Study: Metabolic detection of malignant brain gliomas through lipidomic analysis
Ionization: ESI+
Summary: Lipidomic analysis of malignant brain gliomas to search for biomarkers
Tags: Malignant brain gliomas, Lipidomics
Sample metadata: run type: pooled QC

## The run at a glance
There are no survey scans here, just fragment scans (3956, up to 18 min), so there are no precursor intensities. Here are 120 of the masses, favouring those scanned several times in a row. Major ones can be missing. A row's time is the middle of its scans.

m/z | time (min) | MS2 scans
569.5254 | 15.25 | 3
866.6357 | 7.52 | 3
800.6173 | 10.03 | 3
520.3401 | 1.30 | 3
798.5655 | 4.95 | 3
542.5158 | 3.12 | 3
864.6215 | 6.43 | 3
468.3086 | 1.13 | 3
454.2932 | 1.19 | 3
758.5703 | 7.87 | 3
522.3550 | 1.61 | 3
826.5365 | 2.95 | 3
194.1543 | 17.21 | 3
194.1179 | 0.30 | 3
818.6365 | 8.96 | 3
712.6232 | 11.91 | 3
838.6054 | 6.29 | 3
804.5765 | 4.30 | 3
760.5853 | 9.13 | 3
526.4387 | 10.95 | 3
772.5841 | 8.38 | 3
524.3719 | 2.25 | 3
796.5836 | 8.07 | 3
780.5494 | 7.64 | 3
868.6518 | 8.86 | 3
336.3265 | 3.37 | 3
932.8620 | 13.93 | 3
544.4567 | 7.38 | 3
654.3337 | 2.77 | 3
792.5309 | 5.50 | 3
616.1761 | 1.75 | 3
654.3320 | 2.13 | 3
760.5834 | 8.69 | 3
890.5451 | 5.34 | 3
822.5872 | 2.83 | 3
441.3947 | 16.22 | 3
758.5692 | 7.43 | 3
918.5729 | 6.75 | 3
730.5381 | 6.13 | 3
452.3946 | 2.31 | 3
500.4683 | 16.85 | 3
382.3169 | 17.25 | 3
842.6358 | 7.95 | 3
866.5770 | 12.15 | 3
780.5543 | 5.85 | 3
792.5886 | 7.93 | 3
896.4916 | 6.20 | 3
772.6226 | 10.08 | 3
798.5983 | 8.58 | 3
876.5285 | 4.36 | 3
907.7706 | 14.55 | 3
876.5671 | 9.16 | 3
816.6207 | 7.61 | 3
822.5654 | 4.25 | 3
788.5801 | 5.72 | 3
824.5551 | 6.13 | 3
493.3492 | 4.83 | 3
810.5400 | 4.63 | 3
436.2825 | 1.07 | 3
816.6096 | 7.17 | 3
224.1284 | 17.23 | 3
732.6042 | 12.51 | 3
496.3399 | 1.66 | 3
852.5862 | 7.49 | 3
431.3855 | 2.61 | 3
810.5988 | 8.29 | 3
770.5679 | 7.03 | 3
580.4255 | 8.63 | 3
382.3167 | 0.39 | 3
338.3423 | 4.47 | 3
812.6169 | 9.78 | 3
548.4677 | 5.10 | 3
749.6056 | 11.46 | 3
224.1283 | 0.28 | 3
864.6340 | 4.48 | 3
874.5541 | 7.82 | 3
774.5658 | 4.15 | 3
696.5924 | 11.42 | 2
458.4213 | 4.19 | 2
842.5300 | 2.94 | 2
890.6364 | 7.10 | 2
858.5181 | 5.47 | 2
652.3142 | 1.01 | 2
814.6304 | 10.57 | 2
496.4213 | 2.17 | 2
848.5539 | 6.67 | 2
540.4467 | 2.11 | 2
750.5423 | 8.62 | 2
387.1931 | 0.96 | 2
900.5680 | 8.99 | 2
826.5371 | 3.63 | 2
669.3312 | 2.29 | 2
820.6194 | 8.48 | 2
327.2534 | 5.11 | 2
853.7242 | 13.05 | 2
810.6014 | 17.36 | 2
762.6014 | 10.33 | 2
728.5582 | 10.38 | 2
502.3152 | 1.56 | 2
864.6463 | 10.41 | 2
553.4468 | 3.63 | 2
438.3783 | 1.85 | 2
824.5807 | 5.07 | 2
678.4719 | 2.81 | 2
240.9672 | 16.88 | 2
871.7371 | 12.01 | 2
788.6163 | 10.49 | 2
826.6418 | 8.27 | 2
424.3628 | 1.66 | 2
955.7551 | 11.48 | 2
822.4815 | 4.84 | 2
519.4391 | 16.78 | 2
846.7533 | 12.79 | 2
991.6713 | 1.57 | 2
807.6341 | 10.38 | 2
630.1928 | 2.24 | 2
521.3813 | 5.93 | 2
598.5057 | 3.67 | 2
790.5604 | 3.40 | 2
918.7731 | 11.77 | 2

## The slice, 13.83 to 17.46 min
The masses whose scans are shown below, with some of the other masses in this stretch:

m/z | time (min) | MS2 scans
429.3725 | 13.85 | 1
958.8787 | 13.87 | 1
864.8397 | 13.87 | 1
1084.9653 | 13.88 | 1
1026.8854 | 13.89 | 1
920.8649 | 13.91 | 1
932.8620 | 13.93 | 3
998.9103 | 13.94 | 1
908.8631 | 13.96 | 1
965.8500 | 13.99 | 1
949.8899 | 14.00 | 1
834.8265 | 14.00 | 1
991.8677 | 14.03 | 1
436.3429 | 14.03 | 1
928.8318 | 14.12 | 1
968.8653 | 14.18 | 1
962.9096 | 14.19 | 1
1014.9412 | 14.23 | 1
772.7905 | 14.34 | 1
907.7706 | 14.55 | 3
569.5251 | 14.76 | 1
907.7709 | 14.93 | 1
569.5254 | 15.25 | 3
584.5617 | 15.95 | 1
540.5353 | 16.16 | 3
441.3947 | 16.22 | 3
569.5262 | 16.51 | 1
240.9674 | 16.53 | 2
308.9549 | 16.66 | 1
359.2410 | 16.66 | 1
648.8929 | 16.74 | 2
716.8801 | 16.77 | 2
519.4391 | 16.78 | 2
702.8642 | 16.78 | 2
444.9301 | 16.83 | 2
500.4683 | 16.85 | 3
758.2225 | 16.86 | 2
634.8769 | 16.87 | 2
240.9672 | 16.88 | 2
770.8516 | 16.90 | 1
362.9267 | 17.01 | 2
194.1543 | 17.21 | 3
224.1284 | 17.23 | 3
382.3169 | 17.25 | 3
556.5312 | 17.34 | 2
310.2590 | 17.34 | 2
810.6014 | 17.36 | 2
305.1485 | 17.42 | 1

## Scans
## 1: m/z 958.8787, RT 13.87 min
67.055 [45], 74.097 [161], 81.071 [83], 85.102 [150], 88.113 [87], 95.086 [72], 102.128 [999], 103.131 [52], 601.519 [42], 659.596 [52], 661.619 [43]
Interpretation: Ion formula probably C61H116NO6+. Estimated probability 0.89. Class: Glycerolipids. A better scan would help confirm this.
Annotated peaks:
  661.619 C43H81O4+
  659.596 C43H79O4+
  601.519 C39H69O4+
  95.086 C7H11+
  85.102 C6H13+
  81.071 C6H9+
  67.055 C5H7+

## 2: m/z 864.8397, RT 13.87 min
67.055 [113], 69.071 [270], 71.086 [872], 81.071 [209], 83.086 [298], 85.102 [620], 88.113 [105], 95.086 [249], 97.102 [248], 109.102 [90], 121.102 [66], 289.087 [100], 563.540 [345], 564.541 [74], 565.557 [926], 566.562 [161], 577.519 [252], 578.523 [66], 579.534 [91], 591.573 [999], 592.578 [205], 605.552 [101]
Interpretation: The ion is C55H110NO5+. Estimated probability 0.99. Class: Glycerolipids.
Annotated peaks:
  591.573 C39H75O3+
  579.534 C37H71O4+
  565.557 C37H73O3+
  563.540 C37H71O3+
  121.102 C9H13+
  109.102 C8H13+
  97.102 C7H13+
  95.086 C7H11+
  85.102 C6H13+
  83.086 C6H11+
  81.071 C6H9+
  71.086 C5H11+
  69.071 C5H9+
  67.055 C5H7+

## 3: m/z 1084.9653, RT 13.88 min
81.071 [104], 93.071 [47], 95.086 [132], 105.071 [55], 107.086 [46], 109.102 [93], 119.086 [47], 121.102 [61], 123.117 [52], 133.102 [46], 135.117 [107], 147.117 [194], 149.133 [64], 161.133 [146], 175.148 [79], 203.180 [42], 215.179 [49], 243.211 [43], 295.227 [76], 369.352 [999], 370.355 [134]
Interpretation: By mass alone: 161.133 C12H17+, 149.133 C11H17+, 147.117 C11H15+, 135.117 C10H15+, 123.117 C9H15+, 121.102 C9H13+, 109.102 C8H13+, 105.071 C8H9+, 95.086 C7H11+, 81.071 C6H9+.

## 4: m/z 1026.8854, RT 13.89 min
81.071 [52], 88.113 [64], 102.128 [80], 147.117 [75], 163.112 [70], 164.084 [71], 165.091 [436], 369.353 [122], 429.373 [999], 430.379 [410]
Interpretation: By mass alone: 147.117 C11H15+, 102.128 C6H16N+, 88.113 C5H14N+, 81.071 C6H9+.

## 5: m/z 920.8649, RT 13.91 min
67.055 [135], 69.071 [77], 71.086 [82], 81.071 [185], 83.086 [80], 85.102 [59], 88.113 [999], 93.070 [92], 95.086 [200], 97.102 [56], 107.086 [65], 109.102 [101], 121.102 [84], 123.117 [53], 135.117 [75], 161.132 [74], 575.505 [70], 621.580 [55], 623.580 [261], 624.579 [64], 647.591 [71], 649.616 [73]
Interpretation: Ion formula probably C58H114NO6+. Estimated probability 0.89.
Annotated peaks:
  649.616 C42H81O4+
  161.132 C12H17+
  135.117 C10H15+
  123.117 C9H15+
  121.102 C9H13+
  109.102 C8H13+
  107.086 C8H11+
  97.102 C7H13+
  95.086 C7H11+
  93.070 C7H9+
  85.102 C6H13+
  83.086 C6H11+
  81.071 C6H9+
  71.086 C5H11+
  69.071 C5H9+
  67.055 C5H7+

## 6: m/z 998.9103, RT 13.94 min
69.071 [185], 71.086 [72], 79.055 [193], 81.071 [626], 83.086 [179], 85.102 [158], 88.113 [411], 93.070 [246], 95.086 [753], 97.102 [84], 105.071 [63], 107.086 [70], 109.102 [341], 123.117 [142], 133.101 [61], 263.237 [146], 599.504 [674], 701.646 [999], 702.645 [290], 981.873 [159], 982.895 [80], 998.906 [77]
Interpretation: The ion is C64H120NO6+. Estimated probability 1.00.
Annotated peaks:
  998.906 C64H120NO6+ (precursor)
  702.645 C45H84NO4+
  701.646 C46H85O4+
  599.504 C39H67O4+
  263.237 C18H31O+
  133.101 C10H13+
  123.117 C9H15+
  109.102 C8H13+
  107.086 C8H11+
  105.071 C8H9+
  97.102 C7H13+
  95.086 C7H11+
  93.070 C7H9+
  85.102 C6H13+
  83.086 C6H11+
  81.071 C6H9+
  79.055 C6H7+
  71.086 C5H11+
  69.071 C5H9+

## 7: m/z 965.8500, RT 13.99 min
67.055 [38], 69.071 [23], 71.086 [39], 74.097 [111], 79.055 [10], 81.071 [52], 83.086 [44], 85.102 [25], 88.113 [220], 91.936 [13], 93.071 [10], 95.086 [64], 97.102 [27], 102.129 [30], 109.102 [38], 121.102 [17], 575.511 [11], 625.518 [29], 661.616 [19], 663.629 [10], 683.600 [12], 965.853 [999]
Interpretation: Ion formula probably C61H114NaO6+. Estimated probability 0.74.
Annotated peaks:
  965.853 C61H114NaO6+ (precursor)
  625.518 C39H70NaO4+
  121.102 C9H13+
  109.102 C8H13+
  97.102 C7H13+
  95.086 C7H11+
  93.071 C7H9+
  85.102 C6H13+
  83.086 C6H11+
  81.071 C6H9+
  79.055 C6H7+
  71.086 C5H11+
  69.071 C5H9+
  67.055 C5H7+

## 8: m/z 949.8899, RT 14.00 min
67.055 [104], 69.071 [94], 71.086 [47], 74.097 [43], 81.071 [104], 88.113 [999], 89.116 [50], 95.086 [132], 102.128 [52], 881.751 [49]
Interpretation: The ion is C59H117N2O6+. Another ion of the same compound would help confirm this. Estimated probability 0.95.
Annotated peaks:
  102.128 C6H16N+
  95.086 C7H11+
  88.113 C5H14N+
  81.071 C6H9+
  74.097 C4H12N+
  71.086 C5H11+
  69.071 C5H9+
  67.055 C5H7+

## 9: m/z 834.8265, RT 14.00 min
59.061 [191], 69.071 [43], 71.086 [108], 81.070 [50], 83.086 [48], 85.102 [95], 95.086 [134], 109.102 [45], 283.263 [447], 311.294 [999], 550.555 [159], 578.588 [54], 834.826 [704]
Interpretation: By mass alone: 95.086 C7H11+, 85.102 C6H13+, 81.070 C6H9+, 71.086 C5H11+, 59.061 C2H7N2+.

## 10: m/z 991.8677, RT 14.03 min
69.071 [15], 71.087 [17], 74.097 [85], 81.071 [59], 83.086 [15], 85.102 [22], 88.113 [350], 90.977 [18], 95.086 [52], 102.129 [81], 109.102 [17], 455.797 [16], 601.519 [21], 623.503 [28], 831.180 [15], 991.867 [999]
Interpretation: Ion formula probably C63H116NaO6+.

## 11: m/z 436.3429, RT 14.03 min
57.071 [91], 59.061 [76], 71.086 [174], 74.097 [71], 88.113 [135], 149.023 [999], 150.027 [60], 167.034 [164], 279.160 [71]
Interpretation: Likely formula C26H42O4 ([M+NH4]+, ion C26H46NO4+). Estimated probability 0.89.
Annotated peaks:
  279.160 C16H23O4+
  167.034 C8H7O4+
  149.023 C8H5O3+
  71.086 C5H11+
  57.071 C4H9+
Chance of each structure for C26H42O4 [M+NH4]+:
  Dinonyl phthalate, CCCCCCCCCOC(=O)c1ccccc1C(=O)OCCCCCCCCC: 0.11
  Octyl decyl phthalate, CCCCCCCCCCOC(=O)c1ccccc1C(=O)OCCCCCCCC: 0.05
  1-O-heptyl 2-O-undecyl benzene-1,2-dicarboxylate, CCCCCCCCCCCOC(=O)c1ccccc1C(=O)OCCCCCCC: 0.04
  bis(2-ethylheptyl) benzene-1,2-dicarboxylate, CCCCCC(CC)COC(=O)c1ccccc1C(=O)OCC(CC)CCCCC: 0.03
  other: 0.77

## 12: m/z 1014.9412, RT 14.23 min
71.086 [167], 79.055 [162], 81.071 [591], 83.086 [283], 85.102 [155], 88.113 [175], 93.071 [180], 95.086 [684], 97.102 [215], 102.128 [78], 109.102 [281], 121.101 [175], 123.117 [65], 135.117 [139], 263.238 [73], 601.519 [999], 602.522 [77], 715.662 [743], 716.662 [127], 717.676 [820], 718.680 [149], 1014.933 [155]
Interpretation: The ion is C65H124NO6+. Estimated probability 0.99. Class: Glycerolipids.
Annotated peaks:
  717.676 C47H89O4+
  716.662 C46H86NO4+
  715.662 C47H87O4+
  601.519 C39H69O4+
  263.238 C18H31O+
  135.117 C10H15+
  123.117 C9H15+
  121.101 C9H13+
  109.102 C8H13+
  97.102 C7H13+
  95.086 C7H11+
  93.071 C7H9+
  85.102 C6H13+
  83.086 C6H11+
  81.071 C6H9+
  79.055 C6H7+
  71.086 C5H11+

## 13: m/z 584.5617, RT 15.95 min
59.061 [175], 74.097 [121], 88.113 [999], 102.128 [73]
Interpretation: Ranked ion formulas (unconfirmed): C36H74NO4+, score 0.83. By mass alone: 102.128 C6H16N+, 88.113 C5H14N+, 74.097 C4H12N+.

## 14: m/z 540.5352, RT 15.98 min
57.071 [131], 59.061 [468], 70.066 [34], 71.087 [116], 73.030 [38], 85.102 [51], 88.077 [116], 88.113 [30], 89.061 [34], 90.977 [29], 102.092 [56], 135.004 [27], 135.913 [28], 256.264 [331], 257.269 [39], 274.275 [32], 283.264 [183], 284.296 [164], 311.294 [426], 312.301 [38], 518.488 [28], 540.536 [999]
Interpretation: The ion is C34H70NO3+. Estimated probability 0.95.
Annotated peaks:
  540.536 C34H70NO3+ (precursor)
  311.294 C20H39O2+
  284.296 C18H38NO+
  283.264 C18H35O2+
  274.275 C16H36NO2+
  256.264 C16H34NO+
  85.102 C6H13+
  73.030 C3H5O2+
  71.087 C5H11+
  57.071 C4H9+

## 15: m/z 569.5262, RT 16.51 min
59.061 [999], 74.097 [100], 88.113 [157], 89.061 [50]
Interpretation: Ion formula probably C34H69N2O4+. Another ion of the same compound would help confirm this. Estimated probability 0.62.
Annotated peaks:
  88.113 C5H14N+
  74.097 C4H12N+
  59.061 C2H7N2+

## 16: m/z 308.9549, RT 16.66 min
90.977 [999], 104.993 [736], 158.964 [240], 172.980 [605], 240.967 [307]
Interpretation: Reads as inorganic or metal-containing ion. Estimated probability 0.80.

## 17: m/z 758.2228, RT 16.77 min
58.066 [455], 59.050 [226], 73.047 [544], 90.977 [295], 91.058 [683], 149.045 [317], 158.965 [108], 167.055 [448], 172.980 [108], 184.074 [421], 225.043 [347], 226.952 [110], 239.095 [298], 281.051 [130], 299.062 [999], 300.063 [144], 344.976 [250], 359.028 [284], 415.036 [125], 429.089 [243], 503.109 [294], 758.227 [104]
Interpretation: By mass alone: 59.050 C3H7O+, 58.066 C3H8N+.

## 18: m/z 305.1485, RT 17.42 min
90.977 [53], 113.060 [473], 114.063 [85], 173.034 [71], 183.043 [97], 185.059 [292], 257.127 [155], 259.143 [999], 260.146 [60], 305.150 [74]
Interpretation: Ranked ion formulas (unconfirmed): C12H27NaO5P+, score 0.09.

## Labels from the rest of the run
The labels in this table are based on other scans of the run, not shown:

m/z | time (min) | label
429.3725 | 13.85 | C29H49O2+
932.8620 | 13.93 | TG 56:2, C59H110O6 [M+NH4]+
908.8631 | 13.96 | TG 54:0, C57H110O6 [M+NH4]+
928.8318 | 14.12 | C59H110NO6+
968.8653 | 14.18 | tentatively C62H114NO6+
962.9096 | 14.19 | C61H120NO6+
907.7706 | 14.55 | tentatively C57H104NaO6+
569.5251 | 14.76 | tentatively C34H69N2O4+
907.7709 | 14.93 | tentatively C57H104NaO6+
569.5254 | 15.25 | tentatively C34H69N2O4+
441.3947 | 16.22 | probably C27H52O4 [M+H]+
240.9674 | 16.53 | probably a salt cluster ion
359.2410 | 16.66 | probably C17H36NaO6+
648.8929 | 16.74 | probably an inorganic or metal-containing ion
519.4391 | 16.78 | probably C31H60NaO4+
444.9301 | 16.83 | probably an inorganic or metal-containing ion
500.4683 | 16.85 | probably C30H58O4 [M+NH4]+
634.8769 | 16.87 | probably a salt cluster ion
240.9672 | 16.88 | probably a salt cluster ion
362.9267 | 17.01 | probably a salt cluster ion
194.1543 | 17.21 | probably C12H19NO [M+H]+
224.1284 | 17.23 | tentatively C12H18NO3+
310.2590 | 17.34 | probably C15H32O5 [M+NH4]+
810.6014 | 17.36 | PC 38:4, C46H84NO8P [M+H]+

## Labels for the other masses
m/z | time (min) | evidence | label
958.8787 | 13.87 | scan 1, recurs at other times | tentatively C61H116NO6+ (perhaps background, or a peak's tail)
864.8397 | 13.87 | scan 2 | C55H110NO5+
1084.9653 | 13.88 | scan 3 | unknown
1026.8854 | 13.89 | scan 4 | unknown
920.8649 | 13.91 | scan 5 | tentatively C58H114NO6+
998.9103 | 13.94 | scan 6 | C64H120NO6+
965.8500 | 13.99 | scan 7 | tentatively C61H114NaO6+
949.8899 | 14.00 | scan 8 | probably C59H117N2O6+
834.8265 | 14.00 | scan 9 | unknown
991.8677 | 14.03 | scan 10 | tentatively C63H116NaO6+
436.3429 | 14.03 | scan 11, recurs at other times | probably C26H42O4 [M+NH4]+ (perhaps background, or a peak's tail)
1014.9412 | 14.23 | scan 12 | C65H124NO6+
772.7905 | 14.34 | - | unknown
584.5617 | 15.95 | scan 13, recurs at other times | unknown (perhaps background, or a peak's tail)
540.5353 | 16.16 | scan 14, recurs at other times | C34H70NO3+ (perhaps background, or a peak's tail)
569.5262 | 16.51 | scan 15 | tentatively C34H69N2O4+
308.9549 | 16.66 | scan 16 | probably an inorganic or metal-containing ion
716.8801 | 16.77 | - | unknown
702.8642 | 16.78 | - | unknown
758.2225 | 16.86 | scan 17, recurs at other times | unknown (perhaps background, or a peak's tail)
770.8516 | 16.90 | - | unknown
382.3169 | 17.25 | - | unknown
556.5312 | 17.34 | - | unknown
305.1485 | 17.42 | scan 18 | unknown